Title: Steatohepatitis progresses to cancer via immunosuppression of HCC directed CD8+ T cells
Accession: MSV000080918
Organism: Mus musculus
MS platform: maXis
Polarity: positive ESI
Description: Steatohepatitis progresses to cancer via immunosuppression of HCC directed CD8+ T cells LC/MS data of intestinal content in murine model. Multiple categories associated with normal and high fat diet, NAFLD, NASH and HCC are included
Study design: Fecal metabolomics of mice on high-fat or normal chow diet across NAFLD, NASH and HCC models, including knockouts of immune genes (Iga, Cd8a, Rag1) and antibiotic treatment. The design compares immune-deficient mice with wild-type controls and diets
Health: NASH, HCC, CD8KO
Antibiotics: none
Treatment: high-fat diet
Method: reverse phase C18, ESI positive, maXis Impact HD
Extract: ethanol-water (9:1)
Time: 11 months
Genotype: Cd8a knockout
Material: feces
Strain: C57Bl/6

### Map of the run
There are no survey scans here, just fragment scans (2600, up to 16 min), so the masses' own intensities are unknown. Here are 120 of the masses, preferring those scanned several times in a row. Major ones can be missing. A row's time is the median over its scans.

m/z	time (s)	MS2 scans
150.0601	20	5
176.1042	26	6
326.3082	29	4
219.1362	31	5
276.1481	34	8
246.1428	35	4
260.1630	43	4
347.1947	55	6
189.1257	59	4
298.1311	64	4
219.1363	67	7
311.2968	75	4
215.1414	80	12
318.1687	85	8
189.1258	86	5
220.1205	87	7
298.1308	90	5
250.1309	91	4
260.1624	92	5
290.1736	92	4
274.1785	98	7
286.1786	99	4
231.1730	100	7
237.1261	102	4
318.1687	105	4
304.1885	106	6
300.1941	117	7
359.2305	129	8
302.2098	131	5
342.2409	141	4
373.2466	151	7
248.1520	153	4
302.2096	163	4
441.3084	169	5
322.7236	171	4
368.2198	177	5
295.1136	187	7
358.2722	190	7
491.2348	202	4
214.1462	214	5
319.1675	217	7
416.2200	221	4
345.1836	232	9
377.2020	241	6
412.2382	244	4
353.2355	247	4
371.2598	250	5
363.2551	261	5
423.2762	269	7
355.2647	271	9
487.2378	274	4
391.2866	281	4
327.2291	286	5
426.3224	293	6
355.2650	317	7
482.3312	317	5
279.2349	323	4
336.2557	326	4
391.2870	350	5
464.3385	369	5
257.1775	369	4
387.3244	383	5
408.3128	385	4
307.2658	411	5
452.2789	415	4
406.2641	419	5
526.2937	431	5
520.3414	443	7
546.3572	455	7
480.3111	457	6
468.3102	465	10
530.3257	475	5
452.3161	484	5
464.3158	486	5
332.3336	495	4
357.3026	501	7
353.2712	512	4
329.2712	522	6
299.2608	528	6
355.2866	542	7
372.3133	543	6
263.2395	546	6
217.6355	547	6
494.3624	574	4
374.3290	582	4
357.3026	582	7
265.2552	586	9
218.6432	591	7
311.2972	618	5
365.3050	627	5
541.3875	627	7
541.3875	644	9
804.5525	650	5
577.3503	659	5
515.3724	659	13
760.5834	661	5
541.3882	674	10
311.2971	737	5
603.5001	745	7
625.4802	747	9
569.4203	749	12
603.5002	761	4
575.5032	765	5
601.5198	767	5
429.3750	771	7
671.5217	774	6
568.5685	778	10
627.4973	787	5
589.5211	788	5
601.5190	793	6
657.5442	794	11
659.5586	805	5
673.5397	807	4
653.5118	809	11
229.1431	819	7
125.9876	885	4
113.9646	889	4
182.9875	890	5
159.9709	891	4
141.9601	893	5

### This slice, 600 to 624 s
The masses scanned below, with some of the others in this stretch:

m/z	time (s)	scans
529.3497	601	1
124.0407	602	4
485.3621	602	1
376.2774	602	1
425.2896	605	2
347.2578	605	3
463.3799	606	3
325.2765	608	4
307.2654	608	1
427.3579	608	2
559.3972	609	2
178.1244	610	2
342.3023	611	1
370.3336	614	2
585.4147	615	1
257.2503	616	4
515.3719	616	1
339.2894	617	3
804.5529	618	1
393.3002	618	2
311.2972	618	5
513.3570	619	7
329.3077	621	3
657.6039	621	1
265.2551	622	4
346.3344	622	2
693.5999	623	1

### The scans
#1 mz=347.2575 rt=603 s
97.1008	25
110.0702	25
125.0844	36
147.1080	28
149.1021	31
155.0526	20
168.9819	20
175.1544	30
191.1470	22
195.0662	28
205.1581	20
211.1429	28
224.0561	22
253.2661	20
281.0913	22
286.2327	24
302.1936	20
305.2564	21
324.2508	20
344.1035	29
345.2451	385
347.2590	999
Tentative composition C20H36NaO3+. A better scan would help confirm this.

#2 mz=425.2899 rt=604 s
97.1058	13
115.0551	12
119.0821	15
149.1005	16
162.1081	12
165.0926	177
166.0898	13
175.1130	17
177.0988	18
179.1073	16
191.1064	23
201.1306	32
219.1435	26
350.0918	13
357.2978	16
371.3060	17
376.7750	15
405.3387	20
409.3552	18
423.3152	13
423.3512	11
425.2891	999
Tentative composition C24H41O6+. A better scan would help confirm this. Estimated probability 0.78.
Peak formulas, by exact mass: 115.0551: C9H7+; 165.0926: C10H13O2+; 175.1130: C12H15O+; 179.1073: C11H15O2+; 191.1064: C12H15O2+; 201.1306: C14H17O+; 425.2891: precursor

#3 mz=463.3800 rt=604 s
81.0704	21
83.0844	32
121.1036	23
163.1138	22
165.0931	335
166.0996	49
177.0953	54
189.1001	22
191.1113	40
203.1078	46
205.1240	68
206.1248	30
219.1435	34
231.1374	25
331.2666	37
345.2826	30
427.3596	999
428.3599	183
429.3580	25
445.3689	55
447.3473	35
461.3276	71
Tentatively Cc1c(C)c2c(c(C)c1O)CCC(C)(CCCC(C)CCCC(C)(O)CCCC(C)(C)O)O2 or a related isomer (C29H50O4, [M+H]+). Estimated probability 0.51. Class: Prenol lipids.
Peak formulas, by exact mass: 165.0931: C10H13O2+; 203.1078: C13H15O2+; 205.1240: C13H17O2+; 427.3596: C29H47O2+ loss of 2 H2O; 445.3689: C29H49O3+ loss of H2O
Candidates for C29H50O4 [M+H]+, with the chance of each: Cc1c(C)c2c(c(C)c1O)CCC(C)(CCCC(C)CCCC(C)(O)CCCC(C)(C)O)O2 0.37; CC1=C(C)C(=O)C(CCC(C)(O)CCCC(C)CCCC(C)CCCC(C)(C)O)=C(C)C1=O 0.10; Cc1c(C)c2c(c(C)c1O)CCC(C)(CCCC(C)CC(O)CC(C)CCCC(C)(C)O)O2 0.09; Cc1c(C)c2c(c(C)c1O)CC(O)C(C)(CCCC(C)CCCC(C)CCCC(C)CO)O2 (in silico) 0.04; other 0.40

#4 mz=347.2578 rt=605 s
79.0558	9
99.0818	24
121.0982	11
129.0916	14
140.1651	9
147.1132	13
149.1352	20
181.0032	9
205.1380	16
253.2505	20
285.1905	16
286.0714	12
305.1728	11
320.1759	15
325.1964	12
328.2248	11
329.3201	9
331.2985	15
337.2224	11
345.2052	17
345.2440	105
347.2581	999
Tentative composition C20H36NaO3+. A better scan would help confirm this.

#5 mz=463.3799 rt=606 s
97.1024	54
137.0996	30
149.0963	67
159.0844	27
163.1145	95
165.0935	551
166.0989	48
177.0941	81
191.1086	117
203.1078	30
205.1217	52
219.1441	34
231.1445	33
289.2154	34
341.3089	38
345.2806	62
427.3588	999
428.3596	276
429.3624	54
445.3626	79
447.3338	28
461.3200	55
Tentatively Cc1c(C)c2c(c(C)c1O)CCC(C)(CCCC(C)CCCC(C)(O)CCCC(C)(C)O)O2 or a related isomer (C29H50O4, [M+H]+). Estimated probability 0.51. Class: Prenol lipids.
Peak formulas, by exact mass: 97.1024: C7H13+; 149.0963: C10H13O+; 163.1145: C11H15O+; 165.0935: C10H13O2+; 177.0941: C11H13O2+; 191.1086: C12H15O2+; 205.1217: C13H17O2+; 345.2806: C23H37O2+; 427.3588: C29H47O2+ loss of 2 H2O
Candidates for C29H50O4 [M+H]+, with the chance of each: Cc1c(C)c2c(c(C)c1O)CCC(C)(CCCC(C)CCCC(C)(O)CCCC(C)(C)O)O2 0.37; CC1=C(C)C(=O)C(CCC(C)(O)CCCC(C)CCCC(C)CCCC(C)(C)O)=C(C)C1=O 0.10; Cc1c(C)c2c(c(C)c1O)CCC(C)(CCCC(C)CC(O)CC(C)CCCC(C)(C)O)O2 0.09; Cc1c(C)c2c(c(C)c1O)CC(O)C(C)(CCCC(C)CCCC(C)CCCC(C)CO)O2 (in silico) 0.04; other 0.40

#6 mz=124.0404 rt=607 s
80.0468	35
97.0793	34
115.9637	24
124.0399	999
Tentative composition C6H6NO2+.

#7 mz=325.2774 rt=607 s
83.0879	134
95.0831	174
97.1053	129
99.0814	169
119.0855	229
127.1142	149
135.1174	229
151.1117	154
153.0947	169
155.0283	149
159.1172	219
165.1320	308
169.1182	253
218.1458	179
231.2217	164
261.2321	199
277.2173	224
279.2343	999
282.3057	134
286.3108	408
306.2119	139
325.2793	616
The ion is C20H37O3+. A better scan would help confirm this.

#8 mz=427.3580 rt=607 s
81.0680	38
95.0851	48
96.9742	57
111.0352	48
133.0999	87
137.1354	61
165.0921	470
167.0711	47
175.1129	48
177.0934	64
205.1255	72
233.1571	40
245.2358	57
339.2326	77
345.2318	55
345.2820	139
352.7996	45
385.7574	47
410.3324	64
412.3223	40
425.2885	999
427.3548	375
Elutes with scan 3, and together they fit one molecule, C29H50O4, as [M+H]+ there and [M+H-2H2O]+ here. So this ion is probably C29H47O2+.

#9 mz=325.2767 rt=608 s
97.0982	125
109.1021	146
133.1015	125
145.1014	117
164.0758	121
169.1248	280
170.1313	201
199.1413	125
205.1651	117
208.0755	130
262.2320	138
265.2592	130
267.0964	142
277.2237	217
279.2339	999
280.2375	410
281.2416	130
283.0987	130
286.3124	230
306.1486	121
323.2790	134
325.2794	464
Tentative composition C20H37O3+. A better scan would help confirm this.

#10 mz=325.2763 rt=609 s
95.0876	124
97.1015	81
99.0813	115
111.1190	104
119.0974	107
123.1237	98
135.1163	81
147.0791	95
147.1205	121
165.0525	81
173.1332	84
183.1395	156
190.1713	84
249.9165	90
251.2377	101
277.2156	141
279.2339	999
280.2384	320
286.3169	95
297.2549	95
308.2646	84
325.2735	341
Tentative composition C20H37O3+. Estimated probability 0.57.
Peak formulas, by exact mass: 95.0876: C7H11+; 97.1015: C7H13+; 99.0813: C6H11O+; 111.1190: C8H15+; 135.1163: C10H15+; 173.1332: C13H17+; 183.1395: C11H19O2+; 251.2377: C17H31O+ loss of C3H6O2; 277.2156: C18H29O2+; 279.2339: C18H31O2+ loss of C2H6O; 325.2735: precursor

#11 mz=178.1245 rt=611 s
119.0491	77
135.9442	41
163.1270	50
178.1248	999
The ion is C11H16NO+. A better scan would help confirm this.

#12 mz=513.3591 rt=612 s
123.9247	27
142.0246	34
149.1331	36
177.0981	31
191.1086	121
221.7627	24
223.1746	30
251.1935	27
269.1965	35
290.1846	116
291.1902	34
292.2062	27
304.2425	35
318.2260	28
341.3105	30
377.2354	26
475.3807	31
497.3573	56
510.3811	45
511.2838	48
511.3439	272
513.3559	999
Tentative composition C30H50NaO5+. A better scan would help confirm this.

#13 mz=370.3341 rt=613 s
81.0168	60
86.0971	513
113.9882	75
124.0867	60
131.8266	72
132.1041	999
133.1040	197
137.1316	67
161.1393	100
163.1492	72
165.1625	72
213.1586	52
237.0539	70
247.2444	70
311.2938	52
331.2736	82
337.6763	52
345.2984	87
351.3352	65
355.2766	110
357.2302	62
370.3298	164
The ion is C22H44NO3+. Estimated probability 0.98.
Peak formulas, by exact mass: 86.0971: C5H12N+; 132.1041: C6H14NO2+; 137.1316: C10H17+; 163.1492: C12H19+; 311.2938: C20H39O2+ loss of C2H5NO; 370.3298: precursor

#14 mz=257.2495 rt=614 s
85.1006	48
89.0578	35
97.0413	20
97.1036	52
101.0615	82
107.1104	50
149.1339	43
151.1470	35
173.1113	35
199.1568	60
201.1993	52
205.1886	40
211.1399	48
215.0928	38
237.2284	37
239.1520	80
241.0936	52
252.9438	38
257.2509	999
The ion is C16H33O2+. A better scan would help confirm this.

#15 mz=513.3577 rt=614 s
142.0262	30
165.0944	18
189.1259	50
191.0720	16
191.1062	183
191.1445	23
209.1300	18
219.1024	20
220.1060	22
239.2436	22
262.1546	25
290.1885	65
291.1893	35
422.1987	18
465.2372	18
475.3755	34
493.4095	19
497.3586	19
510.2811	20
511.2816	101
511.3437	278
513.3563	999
Tentative composition C30H50NaO5+. A better scan would help confirm this.

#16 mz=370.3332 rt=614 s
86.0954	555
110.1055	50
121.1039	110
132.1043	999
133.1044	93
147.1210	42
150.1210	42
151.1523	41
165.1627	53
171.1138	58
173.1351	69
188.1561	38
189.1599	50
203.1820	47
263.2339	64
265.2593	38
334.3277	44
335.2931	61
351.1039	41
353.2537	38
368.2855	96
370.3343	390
The ion is C22H44NO3+. Estimated probability 0.96.
Peak formulas, by exact mass: 86.0954: C5H12N+; 132.1043: C6H14NO2+; 173.1351: C13H17+; 203.1820: C15H23+; 335.2931: C22H39O2+ loss of H2O + NH3; 370.3343: precursor

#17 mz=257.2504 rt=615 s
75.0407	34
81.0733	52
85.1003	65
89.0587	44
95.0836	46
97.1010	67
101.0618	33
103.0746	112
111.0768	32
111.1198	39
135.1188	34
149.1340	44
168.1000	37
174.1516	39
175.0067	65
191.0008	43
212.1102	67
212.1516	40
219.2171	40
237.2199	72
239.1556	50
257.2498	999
Tentative composition C16H33O2+.

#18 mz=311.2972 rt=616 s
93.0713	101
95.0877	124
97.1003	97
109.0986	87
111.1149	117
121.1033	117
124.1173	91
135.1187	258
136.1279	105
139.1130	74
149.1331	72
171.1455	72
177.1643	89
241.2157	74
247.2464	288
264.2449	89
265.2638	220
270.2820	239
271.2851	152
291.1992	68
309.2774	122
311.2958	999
Tentative composition C20H39O2+.

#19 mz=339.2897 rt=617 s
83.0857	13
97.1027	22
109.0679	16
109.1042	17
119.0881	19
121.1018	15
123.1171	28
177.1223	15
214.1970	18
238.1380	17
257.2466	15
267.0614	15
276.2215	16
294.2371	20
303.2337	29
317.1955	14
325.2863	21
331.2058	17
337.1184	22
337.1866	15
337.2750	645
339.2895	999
The ion is C21H39O3+. A better scan would help confirm this.

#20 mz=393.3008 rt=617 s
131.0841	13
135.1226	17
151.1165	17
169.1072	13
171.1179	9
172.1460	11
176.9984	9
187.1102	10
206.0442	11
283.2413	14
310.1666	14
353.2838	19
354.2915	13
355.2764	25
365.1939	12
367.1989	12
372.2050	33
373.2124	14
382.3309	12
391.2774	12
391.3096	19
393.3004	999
Tentative composition C22H42NaO4+. Another ion of the same compound would help confirm this.

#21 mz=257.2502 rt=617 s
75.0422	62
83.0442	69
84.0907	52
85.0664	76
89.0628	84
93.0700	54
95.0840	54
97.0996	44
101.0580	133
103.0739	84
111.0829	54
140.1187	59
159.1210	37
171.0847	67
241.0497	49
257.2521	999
The ion is C16H33O2+. A better scan would help confirm this.

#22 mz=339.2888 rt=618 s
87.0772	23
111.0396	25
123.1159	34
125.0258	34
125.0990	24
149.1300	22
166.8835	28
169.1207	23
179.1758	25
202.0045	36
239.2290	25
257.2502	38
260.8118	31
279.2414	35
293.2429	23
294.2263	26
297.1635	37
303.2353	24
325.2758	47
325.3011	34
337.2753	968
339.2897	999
The ion is C21H39O3+. A better scan would help confirm this.

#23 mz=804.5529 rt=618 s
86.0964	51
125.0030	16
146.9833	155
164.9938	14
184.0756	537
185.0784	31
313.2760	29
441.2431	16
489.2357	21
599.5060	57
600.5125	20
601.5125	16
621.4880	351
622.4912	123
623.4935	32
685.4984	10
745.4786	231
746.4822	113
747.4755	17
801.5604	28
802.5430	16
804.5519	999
The ion is C44H80NNaO8P+. Estimated probability 0.98. Class: Glycerophospholipids.
Peak formulas, by exact mass: 86.0964: C5H12N+; 313.2760: C19H37O3+; 745.4786: C41H71NaO8P+ loss of C3H9N; 804.5519: precursor

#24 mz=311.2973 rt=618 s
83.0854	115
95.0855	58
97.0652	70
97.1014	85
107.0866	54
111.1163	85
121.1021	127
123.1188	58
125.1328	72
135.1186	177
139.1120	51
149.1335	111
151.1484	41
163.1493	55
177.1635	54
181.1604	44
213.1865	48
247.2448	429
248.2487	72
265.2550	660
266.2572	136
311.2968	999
[M+H]+ of FA 18:1 ethyl ester, C20H38O2; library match, given at the level the spectrum supports. Compound class: fatty acid ester.
Peak formulas, by exact mass: 83.0854: C6H11+; 95.0855: C7H11+; 97.0652: C6H9O+; 97.1014: C7H13+; 107.0866: C8H11+; 111.1163: C8H15+; 121.1021: C9H13+; 123.1188: C9H15+; 125.1328: C9H17+; 135.1186: C10H15+; 139.1120: C9H15O+; 149.1335: C11H17+; 151.1484: C11H19+; 163.1493: C12H19+; 181.1604: C12H21O+; 213.1865: C13H25O2+ loss of C7H14; 247.2448: C18H31+; 265.2550: C18H33O+ loss of C2H6O; 311.2968: precursor

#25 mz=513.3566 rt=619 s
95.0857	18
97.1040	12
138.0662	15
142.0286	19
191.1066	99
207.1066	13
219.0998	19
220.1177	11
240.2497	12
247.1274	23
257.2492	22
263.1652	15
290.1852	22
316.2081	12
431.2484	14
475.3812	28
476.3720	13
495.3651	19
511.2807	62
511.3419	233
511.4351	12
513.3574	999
Tentative composition C30H50NaO5+. A better scan would help confirm this.

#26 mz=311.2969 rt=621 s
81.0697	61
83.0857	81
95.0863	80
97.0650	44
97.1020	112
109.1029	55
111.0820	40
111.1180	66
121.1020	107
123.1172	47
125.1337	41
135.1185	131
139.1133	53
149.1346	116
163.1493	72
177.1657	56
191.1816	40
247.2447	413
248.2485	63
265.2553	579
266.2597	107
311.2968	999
C20H38O2, seen as [M+H]+: FA 18:1 ethyl ester. The chain is known only by its carbons and double bonds. Belongs to fatty acid ester.
Peak formulas, by exact mass: 81.0697: C6H9+; 83.0857: C6H11+; 95.0863: C7H11+; 97.0650: C6H9O+; 97.1020: C7H13+; 109.1029: C8H13+; 111.0820: C7H11O+; 111.1180: C8H15+; 121.1020: C9H13+; 123.1172: C9H15+; 125.1337: C9H17+; 135.1185: C10H15+; 139.1133: C9H15O+; 149.1346: C11H17+; 163.1493: C12H19+; 247.2447: C18H31+; 265.2553: C18H33O+ loss of C2H6O; 311.2968: precursor

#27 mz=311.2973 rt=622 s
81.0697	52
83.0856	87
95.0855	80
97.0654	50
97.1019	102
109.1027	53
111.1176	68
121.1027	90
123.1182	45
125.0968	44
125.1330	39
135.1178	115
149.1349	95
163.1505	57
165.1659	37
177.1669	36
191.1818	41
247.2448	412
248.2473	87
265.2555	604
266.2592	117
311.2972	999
Lipid FA 18:1 ethyl ester (C20H38O2, [M+H]+), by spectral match. Class: fatty acid ester.
Peak formulas, by exact mass: 81.0697: C6H9+; 83.0856: C6H11+; 95.0855: C7H11+; 97.0654: C6H9O+; 97.1019: C7H13+; 109.1027: C8H13+; 111.1176: C8H15+; 121.1027: C9H13+; 123.1182: C9H15+; 125.0968: C8H13O+; 125.1330: C9H17+; 135.1178: C10H15+; 149.1349: C11H17+; 163.1505: C12H19+; 165.1659: C12H21+; 247.2448: C18H31+; 265.2555: C18H33O+ loss of C2H6O; 311.2972: precursor

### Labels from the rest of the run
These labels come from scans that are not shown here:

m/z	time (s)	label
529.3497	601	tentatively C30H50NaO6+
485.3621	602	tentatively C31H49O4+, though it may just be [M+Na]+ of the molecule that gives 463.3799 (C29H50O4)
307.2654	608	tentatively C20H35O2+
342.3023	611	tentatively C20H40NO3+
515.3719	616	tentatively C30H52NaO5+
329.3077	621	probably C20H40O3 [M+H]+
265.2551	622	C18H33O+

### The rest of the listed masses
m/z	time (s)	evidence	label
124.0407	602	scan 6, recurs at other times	tentatively C6H6NO2+ (perhaps background, or a peak's tail)
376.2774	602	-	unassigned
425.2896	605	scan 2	tentatively C24H41O6+
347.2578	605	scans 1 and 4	tentatively C20H36NaO3+
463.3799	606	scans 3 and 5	tentatively Cc1c(C)c2c(c(C)c1O)CCC(C)(CCCC(C)CCCC(C)(O)CCCC(C)(C)O)O2 or an isomer, C29H50O4 [M+H]+
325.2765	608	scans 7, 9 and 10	probably C20H37O3+
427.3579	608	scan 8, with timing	probably [M+H-2H2O]+ of the molecule that gives 463.3799 (C29H50O4)
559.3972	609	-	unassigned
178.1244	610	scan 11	probably C11H16NO+
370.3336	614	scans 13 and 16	C22H44NO3+
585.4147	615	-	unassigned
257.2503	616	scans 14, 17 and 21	probably C16H33O2+
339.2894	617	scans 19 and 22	probably C21H39O3+
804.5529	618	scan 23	C44H80NNaO8P+
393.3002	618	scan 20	tentatively C22H42NaO4+
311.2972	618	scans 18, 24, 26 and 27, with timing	putatively FA 18:1 ethyl ester, C20H38O2 [M+H]+, though it may just be [M+H-H2O]+ of the molecule that gives 329.3077 (C20H40O3)
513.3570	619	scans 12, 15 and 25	tentatively C30H50NaO5+
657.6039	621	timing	probably [2M+H]+ of the molecule that gives 329.3077 (C20H40O3)
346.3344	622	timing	probably [M+NH4]+ of the molecule that gives 329.3077 (C20H40O3)
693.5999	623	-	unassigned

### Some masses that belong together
- At 606 s, 2 masses probably come from one molecule, tentatively Cc1c(C)c2c(c(C)c1O)CCC(C)(CCCC(C)CCCC(C)(O)CCCC(C)(C)O)O2 or an isomer (C29H50O4): 463.3799 [M+H]+ and 427.3579 [M+H-2H2O]+.
- At 621 s, 3 masses probably come from one molecule, C20H40O3: 329.3077 [M+H]+, 346.3344 [M+NH4]+ and 657.6039 [2M+H]+.